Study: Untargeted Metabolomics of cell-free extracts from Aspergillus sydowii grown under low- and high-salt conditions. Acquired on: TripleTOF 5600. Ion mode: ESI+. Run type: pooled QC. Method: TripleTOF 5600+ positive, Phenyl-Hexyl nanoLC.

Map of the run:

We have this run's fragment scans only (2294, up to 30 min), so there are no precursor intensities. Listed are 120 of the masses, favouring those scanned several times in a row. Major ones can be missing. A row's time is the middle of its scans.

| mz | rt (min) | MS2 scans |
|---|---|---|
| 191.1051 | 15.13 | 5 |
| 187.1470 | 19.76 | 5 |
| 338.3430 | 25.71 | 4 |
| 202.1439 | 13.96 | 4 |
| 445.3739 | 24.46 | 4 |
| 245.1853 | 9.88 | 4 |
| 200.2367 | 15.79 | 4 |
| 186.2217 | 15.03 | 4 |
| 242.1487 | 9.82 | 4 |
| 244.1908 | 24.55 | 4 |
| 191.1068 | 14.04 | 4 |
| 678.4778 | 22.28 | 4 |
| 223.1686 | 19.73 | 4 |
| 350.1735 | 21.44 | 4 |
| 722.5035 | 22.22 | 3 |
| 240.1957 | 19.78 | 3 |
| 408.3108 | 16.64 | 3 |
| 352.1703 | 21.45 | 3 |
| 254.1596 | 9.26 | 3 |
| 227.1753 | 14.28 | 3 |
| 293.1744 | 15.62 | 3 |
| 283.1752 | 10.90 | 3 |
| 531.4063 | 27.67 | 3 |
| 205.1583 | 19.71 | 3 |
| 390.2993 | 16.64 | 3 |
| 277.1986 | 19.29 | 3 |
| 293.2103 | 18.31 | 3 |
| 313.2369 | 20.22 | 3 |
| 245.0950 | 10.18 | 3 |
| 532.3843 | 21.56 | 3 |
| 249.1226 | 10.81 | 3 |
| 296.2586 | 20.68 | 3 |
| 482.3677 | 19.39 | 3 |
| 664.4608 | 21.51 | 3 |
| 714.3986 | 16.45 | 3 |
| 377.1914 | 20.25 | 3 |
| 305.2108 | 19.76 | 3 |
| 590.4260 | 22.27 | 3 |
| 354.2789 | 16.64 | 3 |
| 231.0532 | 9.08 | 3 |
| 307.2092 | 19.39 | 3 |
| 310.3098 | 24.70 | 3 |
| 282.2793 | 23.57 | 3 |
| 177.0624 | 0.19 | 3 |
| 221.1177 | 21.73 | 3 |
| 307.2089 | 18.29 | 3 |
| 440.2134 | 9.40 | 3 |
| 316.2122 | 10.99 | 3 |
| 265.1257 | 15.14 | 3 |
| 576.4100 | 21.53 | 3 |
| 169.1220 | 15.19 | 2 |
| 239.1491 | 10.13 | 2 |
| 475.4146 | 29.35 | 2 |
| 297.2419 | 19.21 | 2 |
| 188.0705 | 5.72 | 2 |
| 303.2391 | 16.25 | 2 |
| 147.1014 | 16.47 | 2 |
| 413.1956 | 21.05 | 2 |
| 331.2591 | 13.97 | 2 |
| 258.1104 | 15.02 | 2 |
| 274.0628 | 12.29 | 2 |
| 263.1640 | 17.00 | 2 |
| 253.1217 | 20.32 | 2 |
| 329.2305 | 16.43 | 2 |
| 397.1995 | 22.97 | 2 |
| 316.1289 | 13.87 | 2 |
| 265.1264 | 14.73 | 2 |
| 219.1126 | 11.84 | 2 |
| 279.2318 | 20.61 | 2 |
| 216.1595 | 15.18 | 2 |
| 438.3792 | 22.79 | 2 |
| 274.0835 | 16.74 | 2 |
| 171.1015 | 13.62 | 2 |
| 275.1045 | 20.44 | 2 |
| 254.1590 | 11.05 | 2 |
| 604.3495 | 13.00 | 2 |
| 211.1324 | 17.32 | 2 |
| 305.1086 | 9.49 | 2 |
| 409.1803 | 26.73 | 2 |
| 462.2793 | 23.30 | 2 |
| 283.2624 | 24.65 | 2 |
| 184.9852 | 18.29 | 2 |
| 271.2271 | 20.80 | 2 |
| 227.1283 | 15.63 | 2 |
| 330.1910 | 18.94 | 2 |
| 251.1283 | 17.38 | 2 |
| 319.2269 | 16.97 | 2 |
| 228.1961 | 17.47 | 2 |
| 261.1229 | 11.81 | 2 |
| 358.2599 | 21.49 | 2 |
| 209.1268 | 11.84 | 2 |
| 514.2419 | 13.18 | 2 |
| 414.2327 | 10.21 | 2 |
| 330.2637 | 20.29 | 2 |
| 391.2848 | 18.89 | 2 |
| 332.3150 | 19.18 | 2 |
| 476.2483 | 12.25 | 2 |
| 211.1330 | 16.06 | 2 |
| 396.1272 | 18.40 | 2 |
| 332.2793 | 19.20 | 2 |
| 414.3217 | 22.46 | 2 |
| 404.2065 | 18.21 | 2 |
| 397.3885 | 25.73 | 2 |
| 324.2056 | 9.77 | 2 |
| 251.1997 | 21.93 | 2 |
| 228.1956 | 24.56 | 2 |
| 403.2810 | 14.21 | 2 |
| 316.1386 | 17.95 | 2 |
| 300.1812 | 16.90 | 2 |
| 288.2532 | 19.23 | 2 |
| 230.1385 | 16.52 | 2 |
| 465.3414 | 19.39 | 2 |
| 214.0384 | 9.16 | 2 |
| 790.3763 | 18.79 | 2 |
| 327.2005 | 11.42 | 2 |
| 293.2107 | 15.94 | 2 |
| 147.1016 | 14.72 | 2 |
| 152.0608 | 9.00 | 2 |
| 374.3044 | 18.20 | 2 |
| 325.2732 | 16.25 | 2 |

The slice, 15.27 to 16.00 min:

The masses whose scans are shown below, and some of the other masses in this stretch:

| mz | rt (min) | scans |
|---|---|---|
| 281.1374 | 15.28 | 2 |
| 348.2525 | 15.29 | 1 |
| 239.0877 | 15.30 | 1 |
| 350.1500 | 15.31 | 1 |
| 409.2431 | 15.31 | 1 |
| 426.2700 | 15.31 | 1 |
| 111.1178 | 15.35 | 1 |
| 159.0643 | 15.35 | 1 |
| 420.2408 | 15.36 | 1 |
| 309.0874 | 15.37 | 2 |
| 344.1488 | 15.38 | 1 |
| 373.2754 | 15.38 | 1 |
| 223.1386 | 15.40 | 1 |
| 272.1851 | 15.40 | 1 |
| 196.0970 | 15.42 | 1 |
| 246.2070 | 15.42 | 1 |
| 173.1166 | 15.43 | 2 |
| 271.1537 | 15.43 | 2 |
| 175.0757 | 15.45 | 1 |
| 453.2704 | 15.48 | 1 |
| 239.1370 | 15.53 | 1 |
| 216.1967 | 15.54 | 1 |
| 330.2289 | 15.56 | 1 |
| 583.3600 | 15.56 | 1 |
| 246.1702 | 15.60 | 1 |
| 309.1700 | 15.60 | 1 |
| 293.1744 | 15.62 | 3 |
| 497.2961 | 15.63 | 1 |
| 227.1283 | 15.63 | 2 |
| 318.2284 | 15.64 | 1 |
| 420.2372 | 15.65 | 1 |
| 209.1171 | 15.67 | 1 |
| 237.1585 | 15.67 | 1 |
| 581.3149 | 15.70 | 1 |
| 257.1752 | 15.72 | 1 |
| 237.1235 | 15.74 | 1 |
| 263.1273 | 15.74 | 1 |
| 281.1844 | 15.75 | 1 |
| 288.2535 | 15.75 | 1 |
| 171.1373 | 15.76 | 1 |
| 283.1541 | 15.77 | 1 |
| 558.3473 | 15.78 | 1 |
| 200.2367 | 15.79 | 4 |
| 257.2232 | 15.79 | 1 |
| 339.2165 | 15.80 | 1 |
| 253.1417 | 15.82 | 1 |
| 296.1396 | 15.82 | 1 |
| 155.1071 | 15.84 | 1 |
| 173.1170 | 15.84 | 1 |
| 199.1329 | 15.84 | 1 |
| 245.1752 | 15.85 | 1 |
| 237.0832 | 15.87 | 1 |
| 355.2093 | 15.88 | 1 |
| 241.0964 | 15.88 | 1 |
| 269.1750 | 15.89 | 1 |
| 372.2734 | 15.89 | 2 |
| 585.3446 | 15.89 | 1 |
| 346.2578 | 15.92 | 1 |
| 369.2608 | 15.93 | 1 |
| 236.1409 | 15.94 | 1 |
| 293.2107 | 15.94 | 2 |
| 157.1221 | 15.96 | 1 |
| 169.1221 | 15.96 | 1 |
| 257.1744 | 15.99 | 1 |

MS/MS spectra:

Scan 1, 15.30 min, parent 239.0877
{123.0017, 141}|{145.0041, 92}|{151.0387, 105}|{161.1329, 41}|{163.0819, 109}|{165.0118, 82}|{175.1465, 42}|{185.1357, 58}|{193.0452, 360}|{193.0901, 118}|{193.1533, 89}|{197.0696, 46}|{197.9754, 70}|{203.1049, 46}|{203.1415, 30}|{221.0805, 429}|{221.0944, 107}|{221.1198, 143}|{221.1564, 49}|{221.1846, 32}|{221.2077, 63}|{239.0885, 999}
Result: Mass differences fit C2H6O to 193.0452. Formula: undetermined. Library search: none.

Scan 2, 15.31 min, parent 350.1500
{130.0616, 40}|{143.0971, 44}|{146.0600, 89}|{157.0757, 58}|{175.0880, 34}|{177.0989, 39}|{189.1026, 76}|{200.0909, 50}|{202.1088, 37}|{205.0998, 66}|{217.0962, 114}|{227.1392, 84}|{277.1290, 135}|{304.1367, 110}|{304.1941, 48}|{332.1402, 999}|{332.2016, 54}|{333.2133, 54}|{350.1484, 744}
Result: Likely formula C20H19N3O3 ([M+H]+, ion C20H20N3O3+).
Structure candidates for C20H19N3O3 [M+H]+, most likely first: O=C1NC(Cc2ccccc2)C(=O)N2C1CC1(O)c3ccccc3NC21: 0.48 | O=C1NC(Cc2cn(O)c3ccccc23)C(=O)NC1Cc1ccccc1: 0.05 | none of these: 0.47
Peak formulas, by exact mass: 350.1484 C20H20N3O3+ (precursor) | 332.1402 C20H18N3O2+ loss of H2O | 217.0962 C12H13N2O2+ loss of C8H7NO | 189.1026 C11H13N2O+ loss of C9H7NO2 | 157.0757 C10H9N2+ loss of C10H11NO3 | 146.0600 C9H8NO+ | 130.0616 C4H8N3O2+

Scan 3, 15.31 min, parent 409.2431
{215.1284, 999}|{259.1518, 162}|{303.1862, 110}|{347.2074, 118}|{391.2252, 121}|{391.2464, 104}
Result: Tentative composition C19H37O9+. This ion alone may not settle the call.
Peak formulas, by exact mass: 347.2074 C17H31O7+ loss of C2H6O2 | 215.1284 C11H19O4+ loss of C8H18O5

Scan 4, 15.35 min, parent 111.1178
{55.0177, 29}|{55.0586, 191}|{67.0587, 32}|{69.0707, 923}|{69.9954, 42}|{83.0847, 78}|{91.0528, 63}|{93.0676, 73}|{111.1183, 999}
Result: Mass differences fit C3H6 to 69.0707. Low-mass fragments fit 83.0847 C6H11+, 69.0707 C5H9+. Formula: undetermined. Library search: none.

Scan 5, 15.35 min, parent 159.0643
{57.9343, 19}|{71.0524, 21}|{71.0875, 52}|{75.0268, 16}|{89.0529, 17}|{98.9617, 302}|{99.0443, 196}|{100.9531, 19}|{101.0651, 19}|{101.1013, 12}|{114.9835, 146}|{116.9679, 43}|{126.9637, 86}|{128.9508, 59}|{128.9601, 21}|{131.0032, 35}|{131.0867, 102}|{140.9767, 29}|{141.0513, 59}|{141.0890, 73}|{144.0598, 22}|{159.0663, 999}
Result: Mass differences fit C2H4O2 to 99.0443. Formula: undetermined. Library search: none.

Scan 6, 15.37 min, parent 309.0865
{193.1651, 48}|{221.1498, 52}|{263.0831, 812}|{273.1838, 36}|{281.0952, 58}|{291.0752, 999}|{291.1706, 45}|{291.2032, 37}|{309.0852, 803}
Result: Mass differences fit H2O to 291.0752, CH2O2 to 263.0831. Candidate ion formulas, none certain: C17H13N2O4+, score 0.96. Top candidate: [M+H]+ of C17H12N2O4. Assuming C17H13N2O4+: fragment formulas: 291.0752 C17H11N2O3+, 263.0831 C16H11N2O2+. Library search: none.

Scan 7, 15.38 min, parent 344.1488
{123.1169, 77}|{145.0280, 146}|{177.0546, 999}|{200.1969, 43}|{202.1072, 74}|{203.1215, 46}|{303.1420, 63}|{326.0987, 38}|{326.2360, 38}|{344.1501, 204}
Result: Composition C19H22NO5+; not identified further.
Peak formulas, by exact mass: 344.1501 C19H22NO5+ (precursor) | 202.1072 C9H16NO4+ loss of C10H6O | 177.0546 C10H9O3+ loss of C9H13NO2 | 145.0280 C9H5O2+ loss of C10H17NO3 | 123.1169 C9H15+

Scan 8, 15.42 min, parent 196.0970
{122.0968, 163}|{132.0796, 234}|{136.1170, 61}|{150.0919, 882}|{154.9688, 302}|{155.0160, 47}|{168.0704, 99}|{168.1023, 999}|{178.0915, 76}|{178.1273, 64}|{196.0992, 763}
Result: Mass differences fit CO to 168.1023, CH2O2 to 150.0919, C2H2O3 to 122.0968. Low-mass fragments fit 122.0968 C8H12N+. Formula: undetermined. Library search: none.

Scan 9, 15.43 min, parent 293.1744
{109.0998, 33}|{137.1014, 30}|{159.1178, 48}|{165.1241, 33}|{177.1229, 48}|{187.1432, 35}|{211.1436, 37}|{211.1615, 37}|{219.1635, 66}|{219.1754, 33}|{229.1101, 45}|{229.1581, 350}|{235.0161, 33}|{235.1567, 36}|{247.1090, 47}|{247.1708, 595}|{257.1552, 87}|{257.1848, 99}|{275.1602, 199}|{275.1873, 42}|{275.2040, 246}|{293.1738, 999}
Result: Likely formula C17H24O4 ([M+H]+, ion C17H25O4+).
Peak formulas, by exact mass: 293.1738 C17H25O4+ (precursor) | 257.1552 C17H21O2+ loss of 2 H2O | 247.1708 C16H23O2+ loss of CH2O2 | 229.1581 C16H21O+ loss of CH2O2 + H2O | 219.1754 C15H23O+ loss of C2H2O3 | 159.1178 C12H15+ loss of C5H10O4

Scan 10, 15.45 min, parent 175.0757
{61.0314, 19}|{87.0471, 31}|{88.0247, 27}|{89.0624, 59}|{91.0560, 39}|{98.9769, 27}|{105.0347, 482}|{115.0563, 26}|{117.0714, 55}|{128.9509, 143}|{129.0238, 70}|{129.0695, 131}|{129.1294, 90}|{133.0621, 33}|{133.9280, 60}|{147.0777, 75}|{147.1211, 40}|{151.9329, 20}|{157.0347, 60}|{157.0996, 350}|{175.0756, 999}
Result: Tentative composition C11H11O2+. This ion alone may not settle the call.

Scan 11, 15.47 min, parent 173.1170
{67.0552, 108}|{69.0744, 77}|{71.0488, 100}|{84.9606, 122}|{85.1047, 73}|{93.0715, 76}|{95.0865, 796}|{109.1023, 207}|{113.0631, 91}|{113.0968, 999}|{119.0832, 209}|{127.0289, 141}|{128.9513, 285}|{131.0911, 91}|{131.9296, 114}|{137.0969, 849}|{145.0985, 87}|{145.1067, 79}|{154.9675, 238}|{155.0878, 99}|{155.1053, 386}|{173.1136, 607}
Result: Mass differences fit 2 H2O to 137.0969, C2H4O2 to 113.0968, CH2O2 + H2O to 109.1023. Candidate ion formulas, none certain: C9H17O3+, score 0.90. Top candidate: [M+H]+ of C9H16O3. Assuming C9H17O3+: assigned ions: 137.0969 C9H13O+, 113.0968 C7H13O+, 109.1023 C8H13+, 95.0865 C7H11+, 71.0488 C4H7O+, 67.0552 C5H7+. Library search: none.

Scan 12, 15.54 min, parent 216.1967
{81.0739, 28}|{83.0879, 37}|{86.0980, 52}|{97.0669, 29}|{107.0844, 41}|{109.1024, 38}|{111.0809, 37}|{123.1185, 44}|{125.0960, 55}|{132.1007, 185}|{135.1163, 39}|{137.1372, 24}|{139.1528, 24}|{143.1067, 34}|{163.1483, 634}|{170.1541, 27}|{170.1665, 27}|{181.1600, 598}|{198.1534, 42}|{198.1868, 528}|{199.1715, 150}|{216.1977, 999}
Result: Composition C12H26NO2+; not identified further.
Peak formulas, by exact mass: 216.1977 C12H26NO2+ (precursor) | 198.1868 C12H24NO+ loss of H2O | 181.1600 C12H21O+ loss of H2O + NH3 | 170.1541 C10H20NO+ loss of C2H6O | 163.1483 C12H19+ loss of 2 H2O + NH3 | 143.1067 C8H15O2+ loss of C4H11N | 135.1163 C10H15+ | 111.0809 C7H11O+ | 109.1024 C8H13+

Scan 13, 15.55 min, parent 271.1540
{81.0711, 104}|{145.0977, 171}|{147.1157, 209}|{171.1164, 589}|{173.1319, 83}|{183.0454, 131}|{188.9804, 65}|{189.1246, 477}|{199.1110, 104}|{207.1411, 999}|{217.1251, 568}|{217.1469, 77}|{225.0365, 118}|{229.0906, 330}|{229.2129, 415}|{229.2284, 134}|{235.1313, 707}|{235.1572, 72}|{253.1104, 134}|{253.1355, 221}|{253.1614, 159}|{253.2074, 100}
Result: Low-mass fragments fit 81.0711 C6H9+. Formula: undetermined. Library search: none.

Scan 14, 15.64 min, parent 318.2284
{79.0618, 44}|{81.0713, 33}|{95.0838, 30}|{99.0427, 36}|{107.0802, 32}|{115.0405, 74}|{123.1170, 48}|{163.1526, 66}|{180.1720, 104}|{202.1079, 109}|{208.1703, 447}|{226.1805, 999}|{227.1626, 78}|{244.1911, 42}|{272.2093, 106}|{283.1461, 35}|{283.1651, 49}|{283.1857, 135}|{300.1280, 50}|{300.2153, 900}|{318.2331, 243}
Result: Likely formula C16H31NO5 ([M+H]+, ion C16H32NO5+).
Peak formulas, by exact mass: 300.2153 C16H30NO4+ loss of H2O | 244.1911 C13H26NO3+ loss of C3H6O2 | 226.1805 C13H24NO2+ loss of C3H8O3 | 208.1703 C13H22NO+ | 202.1079 C9H16NO4+ loss of C7H16O | 123.1170 C9H15+ loss of C7H17NO5

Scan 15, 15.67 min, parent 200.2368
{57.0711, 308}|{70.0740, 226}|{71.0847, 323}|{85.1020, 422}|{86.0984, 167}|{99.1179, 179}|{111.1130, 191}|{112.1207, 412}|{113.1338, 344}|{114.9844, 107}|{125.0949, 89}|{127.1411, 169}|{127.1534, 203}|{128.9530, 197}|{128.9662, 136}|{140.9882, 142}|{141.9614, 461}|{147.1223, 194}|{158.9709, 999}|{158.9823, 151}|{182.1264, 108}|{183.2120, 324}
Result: Low-mass fragments fit 113.1338 C8H17+, 99.1179 C7H15+, 85.1020 C6H13+, 71.0847 C5H11+, 57.0711 C4H9+. Formula: undetermined. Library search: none.

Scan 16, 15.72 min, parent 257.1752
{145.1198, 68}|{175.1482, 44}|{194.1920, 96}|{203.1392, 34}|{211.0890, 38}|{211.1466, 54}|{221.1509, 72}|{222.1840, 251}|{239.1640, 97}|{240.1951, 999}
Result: Tentative composition C14H25O4+. This scan alone may not settle the call. Much of the strong signal is not assigned to this ion.

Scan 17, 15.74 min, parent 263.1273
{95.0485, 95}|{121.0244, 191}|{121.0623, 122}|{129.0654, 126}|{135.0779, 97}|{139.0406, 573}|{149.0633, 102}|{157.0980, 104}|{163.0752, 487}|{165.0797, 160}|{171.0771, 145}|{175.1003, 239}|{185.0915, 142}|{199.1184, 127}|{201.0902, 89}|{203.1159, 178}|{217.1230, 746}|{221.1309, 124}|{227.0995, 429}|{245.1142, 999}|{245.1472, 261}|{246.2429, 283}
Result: Mass differences fit CH2O2 to 217.1230. Formula: undetermined. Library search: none.

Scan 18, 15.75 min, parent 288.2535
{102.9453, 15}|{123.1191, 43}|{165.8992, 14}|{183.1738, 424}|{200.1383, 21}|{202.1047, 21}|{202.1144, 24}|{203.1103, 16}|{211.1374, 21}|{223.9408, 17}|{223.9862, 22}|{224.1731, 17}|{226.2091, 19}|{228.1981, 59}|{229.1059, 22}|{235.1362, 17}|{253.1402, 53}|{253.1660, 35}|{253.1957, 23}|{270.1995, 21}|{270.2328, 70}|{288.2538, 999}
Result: Composition C16H34NO3+; not identified further.
Peak formulas, by exact mass: 288.2538 C16H34NO3+ (precursor) | 183.1738 C12H23O+ loss of C4H11NO2

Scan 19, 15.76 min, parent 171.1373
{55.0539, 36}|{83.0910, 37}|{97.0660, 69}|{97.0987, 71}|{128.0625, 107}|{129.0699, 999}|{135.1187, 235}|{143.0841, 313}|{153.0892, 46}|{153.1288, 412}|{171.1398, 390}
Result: Low-mass fragments fit 97.0660 C6H9O+. Formula: undetermined. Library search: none.

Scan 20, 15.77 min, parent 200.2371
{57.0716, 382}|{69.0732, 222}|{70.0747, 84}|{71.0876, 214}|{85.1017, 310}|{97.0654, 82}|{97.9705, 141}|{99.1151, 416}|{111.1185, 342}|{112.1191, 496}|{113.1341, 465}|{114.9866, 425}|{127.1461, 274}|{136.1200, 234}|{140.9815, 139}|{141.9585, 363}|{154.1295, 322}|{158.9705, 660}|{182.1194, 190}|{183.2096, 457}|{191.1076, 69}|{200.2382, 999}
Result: Tentative composition C13H30N+. This scan alone may not settle the call.

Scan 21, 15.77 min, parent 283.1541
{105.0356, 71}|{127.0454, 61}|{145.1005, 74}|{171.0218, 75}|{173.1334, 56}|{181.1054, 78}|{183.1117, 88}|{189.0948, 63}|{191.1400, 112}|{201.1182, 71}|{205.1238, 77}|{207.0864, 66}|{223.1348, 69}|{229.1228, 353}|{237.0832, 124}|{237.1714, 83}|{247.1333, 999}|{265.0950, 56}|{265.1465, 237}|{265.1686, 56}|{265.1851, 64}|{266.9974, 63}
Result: Likely formula C15H22O5 ([M+H]+, ion C15H23O5+). Class: Prenol lipids.
Structure candidates for C15H22O5 [M+H]+, most likely first: artemisinin, CC1CCC2C(C)C(=O)OC3OC4(C)CCC1C32OO4: 0.25 | Hymenoxon, C=C1C(=O)OC2CC(C)C3CC(O)OC(O)C3(C)CC12: 0.09 | none of these: 0.66
Peak formulas, by exact mass: 247.1333 C15H19O3+ loss of 2 H2O | 229.1228 C15H17O2+ loss of 3 H2O | 223.1348 C13H19O3+ loss of C2H4O2 | 205.1238 C13H17O2+ loss of C2H6O3 | 173.1334 C13H17+ loss of C2H6O5 | 145.1005 C11H13+ loss of C4H10O5

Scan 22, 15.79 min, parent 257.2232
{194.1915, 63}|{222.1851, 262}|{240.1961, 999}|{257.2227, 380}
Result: Composition C14H29N2O2+; not identified further. Class: Fatty Acyls.
Structure candidates for C14H28N2O2 [M+H]+, most likely first: tetradecanediamide, NC(=O)CCCCCCCCCCCCC(N)=O: 0.24 | none of these: 0.76
Peak formulas, by exact mass: 257.2227 C14H29N2O2+ (precursor) | 240.1961 C14H26NO2+ loss of NH3 | 222.1851 C14H24NO+ loss of H2O + NH3 | 194.1915 C13H24N+ loss of CH5NO2

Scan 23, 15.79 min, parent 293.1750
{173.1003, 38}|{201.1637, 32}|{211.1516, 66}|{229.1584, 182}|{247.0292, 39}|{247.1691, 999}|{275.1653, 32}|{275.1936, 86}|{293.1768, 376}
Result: Likely formula C17H24O4 ([M+H]+, ion C17H25O4+).
Structure candidates for C17H24O4 [M+H]+, most likely first: CC1=C(C2(C)OC(=O)C3CCCCC32)C(C(=O)O)CCC1: 0.07 | CC1(C(=O)O)CCCC2(C)C3CC(O)C(=O)C=C3CCC12 (in silico): 0.03 | none of these: 0.90
Peak formulas, by exact mass: 293.1768 C17H25O4+ (precursor) | 247.1691 C16H23O2+ loss of CH2O2 | 229.1584 C16H21O+ loss of CH2O2 + H2O

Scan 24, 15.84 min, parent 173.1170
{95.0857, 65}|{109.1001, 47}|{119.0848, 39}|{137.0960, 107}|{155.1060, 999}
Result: Level 3: related to the [M+H]+ ion of swainsonine, OC1CN2CCCC(O)C2C1O, with +CH -N (-0.9952 Da). So [M+H]+ of C9H16O3. The scaffold is a hypothesis.
Peak formulas, by exact mass: 155.1060 C9H15O2+ loss of H2O | 137.0960 C9H13O+ loss of 2 H2O | 119.0848 C9H11+ loss of 3 H2O | 95.0857 C7H11+ loss of C2H6O3

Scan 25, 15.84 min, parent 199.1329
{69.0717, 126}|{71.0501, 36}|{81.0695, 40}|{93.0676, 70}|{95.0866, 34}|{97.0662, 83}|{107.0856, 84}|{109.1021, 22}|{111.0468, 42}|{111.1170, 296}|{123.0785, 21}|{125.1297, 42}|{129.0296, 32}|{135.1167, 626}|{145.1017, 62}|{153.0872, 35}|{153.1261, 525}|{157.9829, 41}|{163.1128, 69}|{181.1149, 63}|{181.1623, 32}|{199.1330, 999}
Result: Composition C11H19O3+; not identified further. This ion alone may not settle the call.
Peak formulas, by exact mass: 199.1330 C11H19O3+ (precursor) | 163.1128 C11H15O+ loss of 2 H2O | 145.1017 C11H13+ loss of 3 H2O | 135.1167 C10H15+ loss of CH2O2 + H2O | 111.1170 C8H15+ loss of C3H4O3 | 107.0856 C8H11+ loss of C3H8O3 | 95.0866 C7H11+ loss of C4H8O3 | 81.0695 C6H9+ loss of C5H10O3 | 71.0501 C4H7O+ loss of C7H12O2

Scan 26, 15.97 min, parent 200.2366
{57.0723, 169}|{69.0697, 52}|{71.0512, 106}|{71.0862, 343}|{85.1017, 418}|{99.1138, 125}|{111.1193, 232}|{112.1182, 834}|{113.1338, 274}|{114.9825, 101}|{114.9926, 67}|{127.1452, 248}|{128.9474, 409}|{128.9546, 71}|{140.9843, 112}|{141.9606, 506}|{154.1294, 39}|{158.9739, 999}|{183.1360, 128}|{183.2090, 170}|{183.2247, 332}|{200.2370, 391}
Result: Composition C13H30N+; not identified further. Much of the strong signal is not assigned to this ion.

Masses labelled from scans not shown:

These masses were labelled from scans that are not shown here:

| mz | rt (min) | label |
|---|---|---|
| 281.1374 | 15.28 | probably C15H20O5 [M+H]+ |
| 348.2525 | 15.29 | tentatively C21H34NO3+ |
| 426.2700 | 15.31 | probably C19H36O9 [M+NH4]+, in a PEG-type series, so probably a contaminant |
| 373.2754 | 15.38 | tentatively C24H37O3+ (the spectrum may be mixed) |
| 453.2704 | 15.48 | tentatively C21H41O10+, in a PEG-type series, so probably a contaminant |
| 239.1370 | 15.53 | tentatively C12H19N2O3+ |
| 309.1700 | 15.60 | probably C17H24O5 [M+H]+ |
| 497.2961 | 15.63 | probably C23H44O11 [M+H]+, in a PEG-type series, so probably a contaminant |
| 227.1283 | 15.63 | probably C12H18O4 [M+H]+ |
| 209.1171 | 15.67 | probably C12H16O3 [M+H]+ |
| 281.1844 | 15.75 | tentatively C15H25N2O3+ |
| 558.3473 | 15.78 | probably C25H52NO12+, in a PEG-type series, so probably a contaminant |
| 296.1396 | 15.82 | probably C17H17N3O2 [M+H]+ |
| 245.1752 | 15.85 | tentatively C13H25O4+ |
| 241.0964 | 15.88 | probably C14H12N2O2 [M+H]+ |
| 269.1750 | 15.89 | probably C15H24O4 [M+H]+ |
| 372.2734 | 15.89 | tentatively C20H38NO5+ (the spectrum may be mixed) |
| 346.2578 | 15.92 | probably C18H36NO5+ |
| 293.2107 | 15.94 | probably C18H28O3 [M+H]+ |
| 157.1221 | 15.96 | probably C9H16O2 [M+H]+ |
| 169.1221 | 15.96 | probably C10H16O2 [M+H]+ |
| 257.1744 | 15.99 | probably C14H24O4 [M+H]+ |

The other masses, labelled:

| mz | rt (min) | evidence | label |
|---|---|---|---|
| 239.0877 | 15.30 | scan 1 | not assigned |
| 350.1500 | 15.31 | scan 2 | probably C20H19N3O3 [M+H]+ |
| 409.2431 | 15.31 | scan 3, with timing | probably [M+H]+ of the molecule that gives 426.2700 (C19H36O9), in a PEG-type series, so probably a contaminant |
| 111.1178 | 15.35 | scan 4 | not assigned |
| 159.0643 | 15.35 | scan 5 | not assigned |
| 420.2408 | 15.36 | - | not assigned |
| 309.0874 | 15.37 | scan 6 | not assigned |
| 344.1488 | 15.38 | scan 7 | C19H22NO5+ |
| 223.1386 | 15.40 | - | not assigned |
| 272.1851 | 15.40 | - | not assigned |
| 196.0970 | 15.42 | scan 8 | not assigned |
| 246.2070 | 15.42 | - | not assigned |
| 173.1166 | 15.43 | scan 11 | not assigned |
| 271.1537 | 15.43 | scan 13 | not assigned |
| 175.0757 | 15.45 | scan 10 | tentatively C11H11O2+ |
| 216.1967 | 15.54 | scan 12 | C12H26NO2+ |
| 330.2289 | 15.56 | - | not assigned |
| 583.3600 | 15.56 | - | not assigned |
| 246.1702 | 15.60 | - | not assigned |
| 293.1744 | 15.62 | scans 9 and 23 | probably C17H24O4 [M+H]+ |
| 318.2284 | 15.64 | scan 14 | probably C16H31NO5 [M+H]+ |
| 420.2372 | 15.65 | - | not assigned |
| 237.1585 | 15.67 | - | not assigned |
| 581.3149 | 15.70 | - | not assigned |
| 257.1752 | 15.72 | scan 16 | tentatively C14H25O4+ (the spectrum may be mixed) |
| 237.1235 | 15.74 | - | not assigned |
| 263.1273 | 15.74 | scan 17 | not assigned |
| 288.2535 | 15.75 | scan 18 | C16H34NO3+ |
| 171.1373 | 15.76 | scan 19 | not assigned |
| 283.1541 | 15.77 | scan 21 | probably C15H22O5 [M+H]+ |
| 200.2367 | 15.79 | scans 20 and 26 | tentatively C13H30N+ |
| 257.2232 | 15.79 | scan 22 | C14H29N2O2+ |
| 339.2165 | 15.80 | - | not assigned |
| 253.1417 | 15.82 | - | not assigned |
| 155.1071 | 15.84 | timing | probably [M+H-H2O]+ of the molecule that gives 173.1170 (C9H16O3) |
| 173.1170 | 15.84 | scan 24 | probably C9H16O3 [M+H]+ |
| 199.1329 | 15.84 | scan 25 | probably C11H19O3+ |
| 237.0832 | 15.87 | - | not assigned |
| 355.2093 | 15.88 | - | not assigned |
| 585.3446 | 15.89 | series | probably an ethoxylated polymer, in a series 44.026 Da apart in neutral mass |
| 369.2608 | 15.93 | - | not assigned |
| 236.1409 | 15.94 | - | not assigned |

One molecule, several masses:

- At 15.31 min, 2 masses probably come from one molecule, C19H36O9, in a PEG-type series, so probably a contaminant: 426.2700 [M+NH4]+ and 409.2431 [M+H]+.
- At 15.84 min, 2 masses probably come from one molecule, C9H16O3: 173.1170 [M+H]+ and 155.1071 [M+H-H2O]+.